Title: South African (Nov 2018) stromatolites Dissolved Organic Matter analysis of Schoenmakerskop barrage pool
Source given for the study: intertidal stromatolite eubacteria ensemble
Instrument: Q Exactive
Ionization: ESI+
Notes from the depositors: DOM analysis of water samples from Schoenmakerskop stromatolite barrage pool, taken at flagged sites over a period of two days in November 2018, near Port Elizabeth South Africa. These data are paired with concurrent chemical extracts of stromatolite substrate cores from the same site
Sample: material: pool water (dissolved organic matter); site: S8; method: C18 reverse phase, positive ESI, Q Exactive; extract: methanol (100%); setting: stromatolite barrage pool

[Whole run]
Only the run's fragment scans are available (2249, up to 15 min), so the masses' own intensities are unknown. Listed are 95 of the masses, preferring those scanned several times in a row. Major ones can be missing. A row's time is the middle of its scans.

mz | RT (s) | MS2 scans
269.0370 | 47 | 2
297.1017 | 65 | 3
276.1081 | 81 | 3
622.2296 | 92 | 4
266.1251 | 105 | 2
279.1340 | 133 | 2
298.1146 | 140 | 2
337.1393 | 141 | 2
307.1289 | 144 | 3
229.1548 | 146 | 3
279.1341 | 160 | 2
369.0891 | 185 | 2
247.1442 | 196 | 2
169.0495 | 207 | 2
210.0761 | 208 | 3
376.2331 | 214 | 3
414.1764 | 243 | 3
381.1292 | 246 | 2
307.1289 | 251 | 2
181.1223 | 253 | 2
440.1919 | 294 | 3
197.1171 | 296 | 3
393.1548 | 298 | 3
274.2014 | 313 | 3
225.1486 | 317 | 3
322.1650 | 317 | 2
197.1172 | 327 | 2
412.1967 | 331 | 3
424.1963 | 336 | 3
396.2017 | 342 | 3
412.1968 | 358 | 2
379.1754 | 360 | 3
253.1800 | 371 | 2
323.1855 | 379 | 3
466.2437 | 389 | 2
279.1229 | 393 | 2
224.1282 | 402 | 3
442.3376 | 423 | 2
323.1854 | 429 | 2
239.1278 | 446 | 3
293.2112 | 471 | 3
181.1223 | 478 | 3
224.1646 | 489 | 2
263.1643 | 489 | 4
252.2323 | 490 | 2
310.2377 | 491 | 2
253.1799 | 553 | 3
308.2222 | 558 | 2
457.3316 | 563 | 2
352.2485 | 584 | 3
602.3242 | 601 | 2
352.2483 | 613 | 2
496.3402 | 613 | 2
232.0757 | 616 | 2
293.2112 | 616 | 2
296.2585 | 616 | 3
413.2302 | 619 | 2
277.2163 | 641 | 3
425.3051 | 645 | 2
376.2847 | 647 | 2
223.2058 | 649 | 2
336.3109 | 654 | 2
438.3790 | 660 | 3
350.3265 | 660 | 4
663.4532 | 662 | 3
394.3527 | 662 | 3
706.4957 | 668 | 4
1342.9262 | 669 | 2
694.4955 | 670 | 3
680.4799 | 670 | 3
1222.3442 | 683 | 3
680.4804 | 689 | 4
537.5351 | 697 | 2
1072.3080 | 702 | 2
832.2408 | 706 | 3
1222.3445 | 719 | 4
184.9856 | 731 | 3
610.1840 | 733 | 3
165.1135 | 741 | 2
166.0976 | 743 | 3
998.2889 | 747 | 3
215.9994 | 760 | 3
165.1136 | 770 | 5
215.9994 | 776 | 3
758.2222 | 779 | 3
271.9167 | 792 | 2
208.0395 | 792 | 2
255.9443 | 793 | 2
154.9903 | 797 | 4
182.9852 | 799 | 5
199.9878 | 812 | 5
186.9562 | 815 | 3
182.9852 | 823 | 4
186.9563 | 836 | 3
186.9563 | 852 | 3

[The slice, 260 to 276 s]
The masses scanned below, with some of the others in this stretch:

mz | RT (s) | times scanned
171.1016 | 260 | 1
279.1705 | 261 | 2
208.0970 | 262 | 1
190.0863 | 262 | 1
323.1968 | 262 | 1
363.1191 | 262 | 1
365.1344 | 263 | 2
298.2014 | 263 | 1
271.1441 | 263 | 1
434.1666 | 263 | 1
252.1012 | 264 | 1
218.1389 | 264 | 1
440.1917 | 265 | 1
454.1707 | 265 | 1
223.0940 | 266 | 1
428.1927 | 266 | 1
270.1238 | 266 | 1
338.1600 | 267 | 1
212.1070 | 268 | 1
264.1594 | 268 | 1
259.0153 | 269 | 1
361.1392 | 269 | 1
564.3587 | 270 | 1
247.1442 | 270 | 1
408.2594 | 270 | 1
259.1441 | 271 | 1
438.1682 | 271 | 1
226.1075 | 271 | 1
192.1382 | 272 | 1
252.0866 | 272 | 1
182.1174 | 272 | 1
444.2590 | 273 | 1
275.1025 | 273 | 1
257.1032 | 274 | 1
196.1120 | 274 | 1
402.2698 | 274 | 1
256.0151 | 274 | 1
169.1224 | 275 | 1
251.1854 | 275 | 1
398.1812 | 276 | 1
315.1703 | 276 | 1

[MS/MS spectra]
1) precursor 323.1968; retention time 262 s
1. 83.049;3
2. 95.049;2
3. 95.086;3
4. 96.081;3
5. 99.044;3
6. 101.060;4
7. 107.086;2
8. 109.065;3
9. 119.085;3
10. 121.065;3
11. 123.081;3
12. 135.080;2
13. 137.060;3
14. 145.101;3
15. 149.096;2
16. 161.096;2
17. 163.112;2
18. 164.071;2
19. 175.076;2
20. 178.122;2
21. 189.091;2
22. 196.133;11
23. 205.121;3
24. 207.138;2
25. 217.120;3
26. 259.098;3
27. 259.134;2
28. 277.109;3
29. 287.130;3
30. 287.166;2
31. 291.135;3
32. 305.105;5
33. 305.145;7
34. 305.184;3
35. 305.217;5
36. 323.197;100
Tentatively Perindoprilat, CCCC(NC(C)C(=O)N1C(C(=O)O)CC2CCCCC21)C(=O)O or a related isomer (C17H28N2O5, [M+H-H2O]+). Another ion of the same compound would help confirm this. Confidence 0.52.
Fragment ions:
83.049 C5H7O+
95.049 C6H7O+
95.086 C7H11+
96.081 C6H10N+
99.044 C5H7O2+
101.060 C5H9O2+
107.086 C8H11+
109.065 C7H9O+
119.085 C9H11+
121.065 C8H9O+
137.060 C8H9O2+
145.101 C11H13+
149.096 C10H13O+
161.096 C11H13O+
163.112 C11H15O+
164.071 C9H10NO2+
175.076 C11H11O2+
178.122 C11H16NO+
189.091 C12H13O2+
196.133 C11H18NO2+
207.138 C13H19O2+
323.197 precursor

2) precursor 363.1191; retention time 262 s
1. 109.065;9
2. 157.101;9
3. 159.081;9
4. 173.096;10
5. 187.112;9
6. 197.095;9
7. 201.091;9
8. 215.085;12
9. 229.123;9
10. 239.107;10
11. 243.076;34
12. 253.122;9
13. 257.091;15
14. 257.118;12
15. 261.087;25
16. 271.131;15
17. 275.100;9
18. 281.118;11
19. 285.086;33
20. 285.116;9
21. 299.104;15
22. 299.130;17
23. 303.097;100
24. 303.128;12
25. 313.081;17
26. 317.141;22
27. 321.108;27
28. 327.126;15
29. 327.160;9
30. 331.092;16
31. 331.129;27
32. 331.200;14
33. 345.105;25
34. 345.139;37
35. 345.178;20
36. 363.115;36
Ion formula probably C17H19N2O7+. Confidence 0.82.
Fragment ions:
109.065 C7H9O+
157.101 C12H13+
159.081 C11H11O+
173.096 C12H13O+
187.112 C13H15O+
197.095 C14H13O+
201.091 C13H13O2+
229.123 C15H17O2+
239.107 C16H15O2+
243.076 C13H11N2O3+
257.091 C14H13N2O3+
257.118 C16H17O3+
261.087 C13H13N2O4+
285.086 C15H13N2O4+ (C2H6O3 lost)
303.097 C15H15N2O5+ (C2H4O2 lost)
313.081 C16H13N2O5+
321.108 C15H17N2O6+ (C2H2O lost)
331.092 C16H15N2O6+ (CH4O lost)
363.115 precursor

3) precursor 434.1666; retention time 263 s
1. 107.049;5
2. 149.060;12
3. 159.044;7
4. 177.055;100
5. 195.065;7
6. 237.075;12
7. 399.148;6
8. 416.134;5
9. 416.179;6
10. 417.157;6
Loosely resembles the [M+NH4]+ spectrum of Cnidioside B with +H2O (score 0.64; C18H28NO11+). Tentative formulas, best first: C18H28NO11+ 0.51. If right, neutral C18H24O11, [M+NH4]+. If C18H28NO11+: assigned product ions: 237.075 C12H13O5+, 195.065 C10H11O4+, 177.055 C10H9O3+, 159.044 C10H7O2+, 149.060 C9H9O2+, 107.049 C7H7O+.

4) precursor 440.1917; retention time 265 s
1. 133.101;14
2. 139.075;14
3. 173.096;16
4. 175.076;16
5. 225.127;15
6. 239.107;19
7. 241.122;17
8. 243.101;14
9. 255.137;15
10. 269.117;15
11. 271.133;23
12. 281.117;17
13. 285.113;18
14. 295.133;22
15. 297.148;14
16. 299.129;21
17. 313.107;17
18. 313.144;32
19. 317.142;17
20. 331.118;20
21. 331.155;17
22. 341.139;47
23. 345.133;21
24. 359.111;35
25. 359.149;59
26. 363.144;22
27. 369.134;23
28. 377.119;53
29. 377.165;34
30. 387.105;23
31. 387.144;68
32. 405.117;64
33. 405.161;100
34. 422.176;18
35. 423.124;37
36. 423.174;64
C21H30NO9+; most likely C21H26O9 as [M+NH4]+. No structure assigned. Confidence 0.92.
Fragment ions:
139.075 C8H11O2+
173.096 C12H13O+
175.076 C11H11O2+
225.127 C16H17O+
239.107 C16H15O2+
241.122 C16H17O2+
243.101 C15H15O3+
255.137 C17H19O2+
271.133 C17H19O3+
281.117 C18H17O3+
295.133 C19H19O3+
297.148 C19H21O3+
299.129 C18H19O4+
313.107 C18H17O5+
313.144 C19H21O4+
331.118 C18H19O6+
341.139 C20H21O5+
345.133 C19H21O6+
359.111 C19H19O7+
359.149 C20H23O6+
363.144 C19H23O7+ (C2H7NO2 lost)
369.134 C21H21O6+
387.144 C21H23O7+ (2 H2O + NH3 lost)

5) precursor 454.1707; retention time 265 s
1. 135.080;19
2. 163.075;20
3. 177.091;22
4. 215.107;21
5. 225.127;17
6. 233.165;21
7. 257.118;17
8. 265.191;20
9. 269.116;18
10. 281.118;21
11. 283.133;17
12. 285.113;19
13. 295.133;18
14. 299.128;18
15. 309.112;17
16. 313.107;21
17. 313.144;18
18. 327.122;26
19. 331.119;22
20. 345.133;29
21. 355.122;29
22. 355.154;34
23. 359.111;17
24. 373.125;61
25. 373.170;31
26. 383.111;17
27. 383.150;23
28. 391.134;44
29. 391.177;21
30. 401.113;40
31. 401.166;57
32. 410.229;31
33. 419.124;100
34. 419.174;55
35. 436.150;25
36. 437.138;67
No annotation.

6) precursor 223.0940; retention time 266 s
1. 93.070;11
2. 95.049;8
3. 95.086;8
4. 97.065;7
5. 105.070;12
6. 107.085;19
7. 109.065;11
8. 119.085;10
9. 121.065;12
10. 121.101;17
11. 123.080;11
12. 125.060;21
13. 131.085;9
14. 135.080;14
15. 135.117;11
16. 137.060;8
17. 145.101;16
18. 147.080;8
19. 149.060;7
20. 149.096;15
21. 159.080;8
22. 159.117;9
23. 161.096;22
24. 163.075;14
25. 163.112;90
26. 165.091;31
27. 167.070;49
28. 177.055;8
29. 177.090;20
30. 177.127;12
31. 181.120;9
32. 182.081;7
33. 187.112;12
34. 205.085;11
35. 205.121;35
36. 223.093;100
C10H16NaO4+; most likely C10H16O4 as [M+Na]+. No structure assigned. Confidence 0.76.
Fragment ions:
93.070 C7H9+
95.049 C6H7O+
95.086 C7H11+
97.065 C6H9O+
105.070 C8H9+
107.085 C8H11+
109.065 C7H9O+
119.085 C9H11+
121.065 C8H9O+
125.060 C7H9O2+ (C3H7NaO2 lost)
131.085 C10H11+
137.060 C8H9O2+
147.080 C10H11O+
149.060 C9H9O2+
149.096 C10H13O+
163.075 C10H11O2+
165.091 C10H13O2+
167.070 C9H11O3+
223.093 precursor

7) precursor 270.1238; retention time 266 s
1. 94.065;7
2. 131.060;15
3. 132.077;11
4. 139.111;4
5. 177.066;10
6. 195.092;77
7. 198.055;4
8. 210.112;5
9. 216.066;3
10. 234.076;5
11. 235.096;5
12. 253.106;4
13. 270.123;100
[M+H]+ of C15H15N3O2; best candidate, uncertain: 2-(dianilinomethylideneamino)acetic acid, O=C(O)CN=C(Nc1ccccc1)Nc1ccccc1. Confidence 0.63. Likely class: Benzene and substituted derivatives.
Possible structures for C15H15N3O2 [M+H]+ (probability):
2-(dianilinomethylideneamino)acetic acid, O=C(O)CN=C(Nc1ccccc1)Nc1ccccc1, p=63%
something else, p=37%
Fragment ions:
94.065 C6H8N+
131.060 C8H7N2+
132.077 C4H10N3O2+
177.066 C9H9N2O2+ (C6H7N lost)
195.092 C13H11N2+ (C2H5NO2 lost)
198.055 C12H8NO2+ (C3H8N2 lost)
270.123 precursor

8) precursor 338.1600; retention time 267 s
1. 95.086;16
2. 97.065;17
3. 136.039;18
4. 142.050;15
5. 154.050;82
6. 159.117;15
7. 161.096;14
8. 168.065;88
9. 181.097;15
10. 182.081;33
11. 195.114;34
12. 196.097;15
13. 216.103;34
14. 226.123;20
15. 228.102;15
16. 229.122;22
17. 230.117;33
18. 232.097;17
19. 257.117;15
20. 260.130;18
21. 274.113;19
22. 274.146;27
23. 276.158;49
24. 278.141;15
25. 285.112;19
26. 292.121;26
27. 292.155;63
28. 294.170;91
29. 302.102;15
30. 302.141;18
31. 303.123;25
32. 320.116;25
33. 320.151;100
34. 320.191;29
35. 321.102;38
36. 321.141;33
C17H24NO6+; most likely C17H23NO6 as [M+H]+. No structure assigned. Confidence 0.75.
Fragment ions:
95.086 C7H11+
97.065 C6H9O+
136.039 C7H6NO2+
142.050 C6H8NO3+
154.050 C7H8NO3+
159.117 C12H15+
161.096 C11H13O+
168.065 C8H10NO3+
182.081 C9H12NO3+
196.097 C10H14NO3+
226.123 C15H16NO+
228.102 C14H14NO2+
229.122 C15H17O2+
230.117 C14H16NO2+
232.097 C13H14NO3+
257.117 C16H17O3+
276.158 C16H22NO3+ (CH2O3 lost)
285.112 C17H17O4+ (2 H2O + NH3 lost)
294.170 C16H24NO4+ (CO2 lost)
303.123 C17H19O5+ (H2O + NH3 lost)

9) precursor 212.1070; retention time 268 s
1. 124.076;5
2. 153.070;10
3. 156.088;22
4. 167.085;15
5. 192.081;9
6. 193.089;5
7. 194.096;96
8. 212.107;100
C14H14NO+; most likely C14H13NO as [M+H]+. No structure assigned. Confidence 0.72.
Possible structures for C14H13NO [M+H]+ (probability):
2-amino-1-(4-phenylphenyl)ethanone, NCC(=O)c1ccc(-c2ccccc2)cc1, p=23%
something else, p=77%
Fragment ions:
124.076 C7H10NO+ (C7H4 lost)
153.070 C12H9+ (C2H5NO lost)
167.085 C13H11+ (CH3NO lost)
194.096 C14H12N+ (H2O lost)
212.107 precursor

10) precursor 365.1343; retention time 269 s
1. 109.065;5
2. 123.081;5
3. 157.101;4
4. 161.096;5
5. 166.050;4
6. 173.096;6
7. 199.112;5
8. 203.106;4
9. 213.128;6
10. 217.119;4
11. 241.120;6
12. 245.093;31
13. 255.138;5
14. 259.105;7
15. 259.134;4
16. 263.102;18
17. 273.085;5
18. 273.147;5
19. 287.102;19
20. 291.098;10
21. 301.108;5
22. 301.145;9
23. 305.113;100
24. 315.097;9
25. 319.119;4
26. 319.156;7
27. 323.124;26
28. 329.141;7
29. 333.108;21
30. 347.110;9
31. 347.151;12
Tentative formulas, best first: C17H21N2O7+ 0.66. If right, neutral C17H20N2O7, [M+H]+. If C17H21N2O7+: peaks explained: 333.108 C16H17N2O6+, 323.124 C15H19N2O6+, 315.097 C16H15N2O5+, 305.113 C15H17N2O5+, 291.098 C14H15N2O5+, 287.102 C15H15N2O4+, 263.102 C13H15N2O4+, 259.134 C16H19O3+, 245.093 C13H13N2O3+, 213.128 C15H17O+, 203.106 C13H15O2+, 199.112 C14H15O+, 173.096 C12H13O+, 166.050 C8H8NO3+, 161.096 C11H13O+, 157.101 C12H13+, 109.065 C7H9O+. Losses from the precursor: CH4O to 333.108, C2H2O to 323.124, C2H4O2 to 305.113.

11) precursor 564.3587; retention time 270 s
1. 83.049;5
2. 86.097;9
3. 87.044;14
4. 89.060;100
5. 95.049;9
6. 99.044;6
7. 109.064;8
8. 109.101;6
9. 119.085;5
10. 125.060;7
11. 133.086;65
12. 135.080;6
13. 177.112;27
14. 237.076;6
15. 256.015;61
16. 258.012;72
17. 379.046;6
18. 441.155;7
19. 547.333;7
[M+NH4]+ of C24H50O13, probably dodecaethylene glycol, OCCOCCOCCOCCOCCOCCOCCOCCOCCOCCOCCOCCO. Confidence 0.80.
Possible structures for C24H50O13 [M+NH4]+ (probability):
dodecaethylene glycol, OCCOCCOCCOCCOCCOCCOCCOCCOCCOCCOCCOCCO, p=80%
something else, p=20%
Fragment ions:
83.049 C5H7O+
87.044 C4H7O2+
89.060 C4H9O2+
95.049 C6H7O+
99.044 C5H7O2+
109.064 C7H9O+
109.101 C8H13+
119.085 C9H11+
125.060 C7H9O2+
177.112 C8H17O4+
237.076 C12H13O5+
547.333 C24H51O13+ (NH3 lost)

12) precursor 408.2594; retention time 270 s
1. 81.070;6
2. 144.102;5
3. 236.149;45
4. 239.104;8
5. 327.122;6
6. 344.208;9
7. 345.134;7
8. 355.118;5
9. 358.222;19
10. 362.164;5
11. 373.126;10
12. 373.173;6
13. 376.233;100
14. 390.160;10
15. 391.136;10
Ion formula probably C19H38NO8+. Confidence 0.69.
Fragment ions:
81.070 C6H9+
144.102 C7H14NO2+
236.149 C10H22NO5+
358.222 C18H32NO6+
376.233 C18H34NO7+ (CH4O lost)

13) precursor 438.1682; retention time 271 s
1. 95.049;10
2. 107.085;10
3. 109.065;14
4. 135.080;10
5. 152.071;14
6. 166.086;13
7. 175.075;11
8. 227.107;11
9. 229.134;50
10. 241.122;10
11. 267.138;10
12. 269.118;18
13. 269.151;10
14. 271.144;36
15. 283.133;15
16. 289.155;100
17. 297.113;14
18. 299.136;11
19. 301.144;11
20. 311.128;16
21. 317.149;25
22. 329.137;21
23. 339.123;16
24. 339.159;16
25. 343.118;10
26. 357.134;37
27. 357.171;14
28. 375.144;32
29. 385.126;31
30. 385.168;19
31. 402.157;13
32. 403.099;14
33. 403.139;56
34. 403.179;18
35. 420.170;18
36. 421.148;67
Small ions: 166.086 C9H12NO2+, 152.071 C8H10NO2+, 109.065 C7H9O+, 107.085 C8H11+, 95.049 C6H7O+.

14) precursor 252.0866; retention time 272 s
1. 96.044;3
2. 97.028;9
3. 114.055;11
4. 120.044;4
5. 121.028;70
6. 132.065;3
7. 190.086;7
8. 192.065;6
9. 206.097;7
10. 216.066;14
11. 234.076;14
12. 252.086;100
C12H14NO5+; most likely C12H13NO5 as [M+H]+. No structure assigned. Confidence 0.88.
Possible structures for C12H13NO5 [M+H]+ (probability):
O=C(O)CC(O)C1COC(c2ccccc2O)=N1 (in silico), p=11%
something else, p=89%
Fragment ions:
96.044 C5H6NO+
97.028 C5H5O2+
114.055 C5H8NO2+
120.044 C7H6NO+
121.028 C7H5O2+
132.065 C5H10NO3+
190.086 C11H12NO2+ (CH2O3 lost)
192.065 C10H10NO3+ (C2H4O2 lost)
216.066 C12H10NO3+ (2 H2O lost)
234.076 C12H12NO4+ (H2O lost)
252.086 precursor

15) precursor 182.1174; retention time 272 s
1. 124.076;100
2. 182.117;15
C10H16NO2+; most likely C10H15NO2 as [M+H]+. No structure assigned. Confidence 0.80.
Fragment ions:
124.076 C7H10NO+ (C3H6O lost)
182.117 precursor

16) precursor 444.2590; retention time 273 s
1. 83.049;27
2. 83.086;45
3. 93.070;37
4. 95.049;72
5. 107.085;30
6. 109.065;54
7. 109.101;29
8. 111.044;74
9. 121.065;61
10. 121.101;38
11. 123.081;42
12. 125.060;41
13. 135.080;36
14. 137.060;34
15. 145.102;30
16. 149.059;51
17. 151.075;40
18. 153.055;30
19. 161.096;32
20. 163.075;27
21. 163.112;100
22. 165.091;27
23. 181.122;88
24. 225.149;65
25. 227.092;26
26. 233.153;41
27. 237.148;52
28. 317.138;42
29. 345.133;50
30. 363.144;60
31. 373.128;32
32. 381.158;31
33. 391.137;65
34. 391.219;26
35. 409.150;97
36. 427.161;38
Small ions: 165.091 C10H13O2+, 163.112 C11H15O+, 153.055 C8H9O3+, 137.060 C8H9O2+, 125.060 C7H9O2+, 121.065 C8H9O+, 111.044 C6H7O2+, 109.101 C8H13+, 109.065 C7H9O+, 107.085 C8H11+, 95.049 C6H7O+, 93.070 C7H9+, 83.086 C6H11+, 83.049 C5H7O+.

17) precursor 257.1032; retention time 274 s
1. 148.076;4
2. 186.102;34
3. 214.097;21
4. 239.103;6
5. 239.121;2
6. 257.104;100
[M+H]+ of C13H12N4O2, probably Lumiflavin, Cc1cc2nc3c(O)nc(=O)nc-3n(C)c2cc1C. Confidence 0.80.
Possible structures for C13H12N4O2 [M+H]+ (probability):
Lumiflavin, Cc1cc2nc3c(O)nc(=O)nc-3n(C)c2cc1C, p=80%
something else, p=20%
Fragment ions:
148.076 C9H10NO+
186.102 C11H12N3+ (C2HNO2 lost)
214.097 C12H12N3O+ (HNCO lost)
257.104 precursor

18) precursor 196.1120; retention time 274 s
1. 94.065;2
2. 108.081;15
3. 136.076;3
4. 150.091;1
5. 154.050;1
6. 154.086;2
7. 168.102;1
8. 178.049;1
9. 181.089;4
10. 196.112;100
Ion formula probably C14H14N+. Confidence 0.78.
Possible structures for C14H13N [M+H]+ (probability):
Cc1cccc(C=Cc2ccccc2)n1, p=19%
something else, p=81%
Fragment ions:
94.065 C6H8N+
108.081 C7H10N+ (C7H4 lost)
181.089 C13H11N+•
196.112 precursor

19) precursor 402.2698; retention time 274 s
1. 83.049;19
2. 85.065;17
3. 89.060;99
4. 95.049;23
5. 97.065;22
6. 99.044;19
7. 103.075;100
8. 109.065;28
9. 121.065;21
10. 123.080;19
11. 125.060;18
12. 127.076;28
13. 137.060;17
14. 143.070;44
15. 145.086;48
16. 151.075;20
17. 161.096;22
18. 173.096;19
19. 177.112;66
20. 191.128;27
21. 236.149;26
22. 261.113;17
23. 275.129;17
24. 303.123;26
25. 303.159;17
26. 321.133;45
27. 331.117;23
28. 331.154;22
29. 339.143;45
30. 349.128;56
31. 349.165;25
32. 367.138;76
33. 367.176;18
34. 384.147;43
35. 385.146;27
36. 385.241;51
C17H40NO9+; most likely C17H36O9 as [M+NH4]+. No structure assigned. Confidence 0.89.
Fragment ions:
83.049 C5H7O+
85.065 C5H9O+
89.060 C4H9O2+
95.049 C6H7O+
97.065 C6H9O+
99.044 C5H7O2+
103.075 C5H11O2+
109.065 C7H9O+
121.065 C8H9O+
125.060 C7H9O2+
127.076 C7H11O2+
137.060 C8H9O2+
143.070 C7H11O3+
145.086 C7H13O3+
151.075 C9H11O2+
161.096 C11H13O+
173.096 C12H13O+
177.112 C8H17O4+
191.128 C9H19O4+

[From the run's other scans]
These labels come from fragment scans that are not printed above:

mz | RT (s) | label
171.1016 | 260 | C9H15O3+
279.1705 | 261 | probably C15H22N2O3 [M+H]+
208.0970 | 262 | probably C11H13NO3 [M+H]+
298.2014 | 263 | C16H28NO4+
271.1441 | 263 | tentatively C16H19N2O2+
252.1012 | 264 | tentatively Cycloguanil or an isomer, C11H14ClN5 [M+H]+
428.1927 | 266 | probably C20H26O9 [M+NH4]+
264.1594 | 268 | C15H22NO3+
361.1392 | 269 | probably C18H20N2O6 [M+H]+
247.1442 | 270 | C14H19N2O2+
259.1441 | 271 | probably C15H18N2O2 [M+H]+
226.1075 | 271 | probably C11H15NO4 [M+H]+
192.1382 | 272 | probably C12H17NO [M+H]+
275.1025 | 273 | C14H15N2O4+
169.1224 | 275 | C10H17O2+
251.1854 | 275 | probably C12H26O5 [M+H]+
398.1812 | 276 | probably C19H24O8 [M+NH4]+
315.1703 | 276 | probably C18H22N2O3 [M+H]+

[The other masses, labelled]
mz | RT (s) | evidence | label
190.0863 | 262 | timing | probably [M+H-H2O]+ of the molecule that gives 208.0970 (C11H13NO3)
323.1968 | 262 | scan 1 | tentatively Perindoprilat or an isomer, C17H28N2O5 [M+H-H2O]+
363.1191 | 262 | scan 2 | tentatively C17H19N2O7+
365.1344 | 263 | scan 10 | unknown
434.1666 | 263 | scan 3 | unknown
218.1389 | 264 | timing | probably [M+NH4]+ of the molecule that gives 223.0940 (C10H16O4)
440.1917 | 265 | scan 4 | probably C21H26O9 [M+NH4]+
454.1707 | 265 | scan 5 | unknown
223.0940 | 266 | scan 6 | probably C10H16O4 [M+Na]+
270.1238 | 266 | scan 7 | tentatively 2-(dianilinomethylideneamino)acetic acid, C15H15N3O2 [M+H]+
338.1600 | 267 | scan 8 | probably C17H23NO6 [M+H]+
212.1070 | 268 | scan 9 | probably C14H13NO [M+H]+
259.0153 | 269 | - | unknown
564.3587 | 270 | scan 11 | likely dodecaethylene glycol, C24H50O13 [M+NH4]+, usually a lab contaminant
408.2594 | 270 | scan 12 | tentatively C19H38NO8+
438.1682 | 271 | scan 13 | unknown
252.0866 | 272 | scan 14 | probably C12H13NO5 [M+H]+
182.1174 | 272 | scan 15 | probably C10H15NO2 [M+H]+
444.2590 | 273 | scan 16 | unknown
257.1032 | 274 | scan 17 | likely Lumiflavin, C13H12N4O2 [M+H]+
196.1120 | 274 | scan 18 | tentatively C14H14N+
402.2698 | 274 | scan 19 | probably C17H36O9 [M+NH4]+
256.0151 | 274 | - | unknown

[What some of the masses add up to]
- At 262 s, 2 masses probably come from one molecule, C11H13NO3: 208.0970 [M+H]+ and 190.0863 [M+H-H2O]+.
- At 266 s, 2 masses probably come from one molecule, C10H16O4: 223.0940 [M+Na]+ and 218.1389 [M+NH4]+.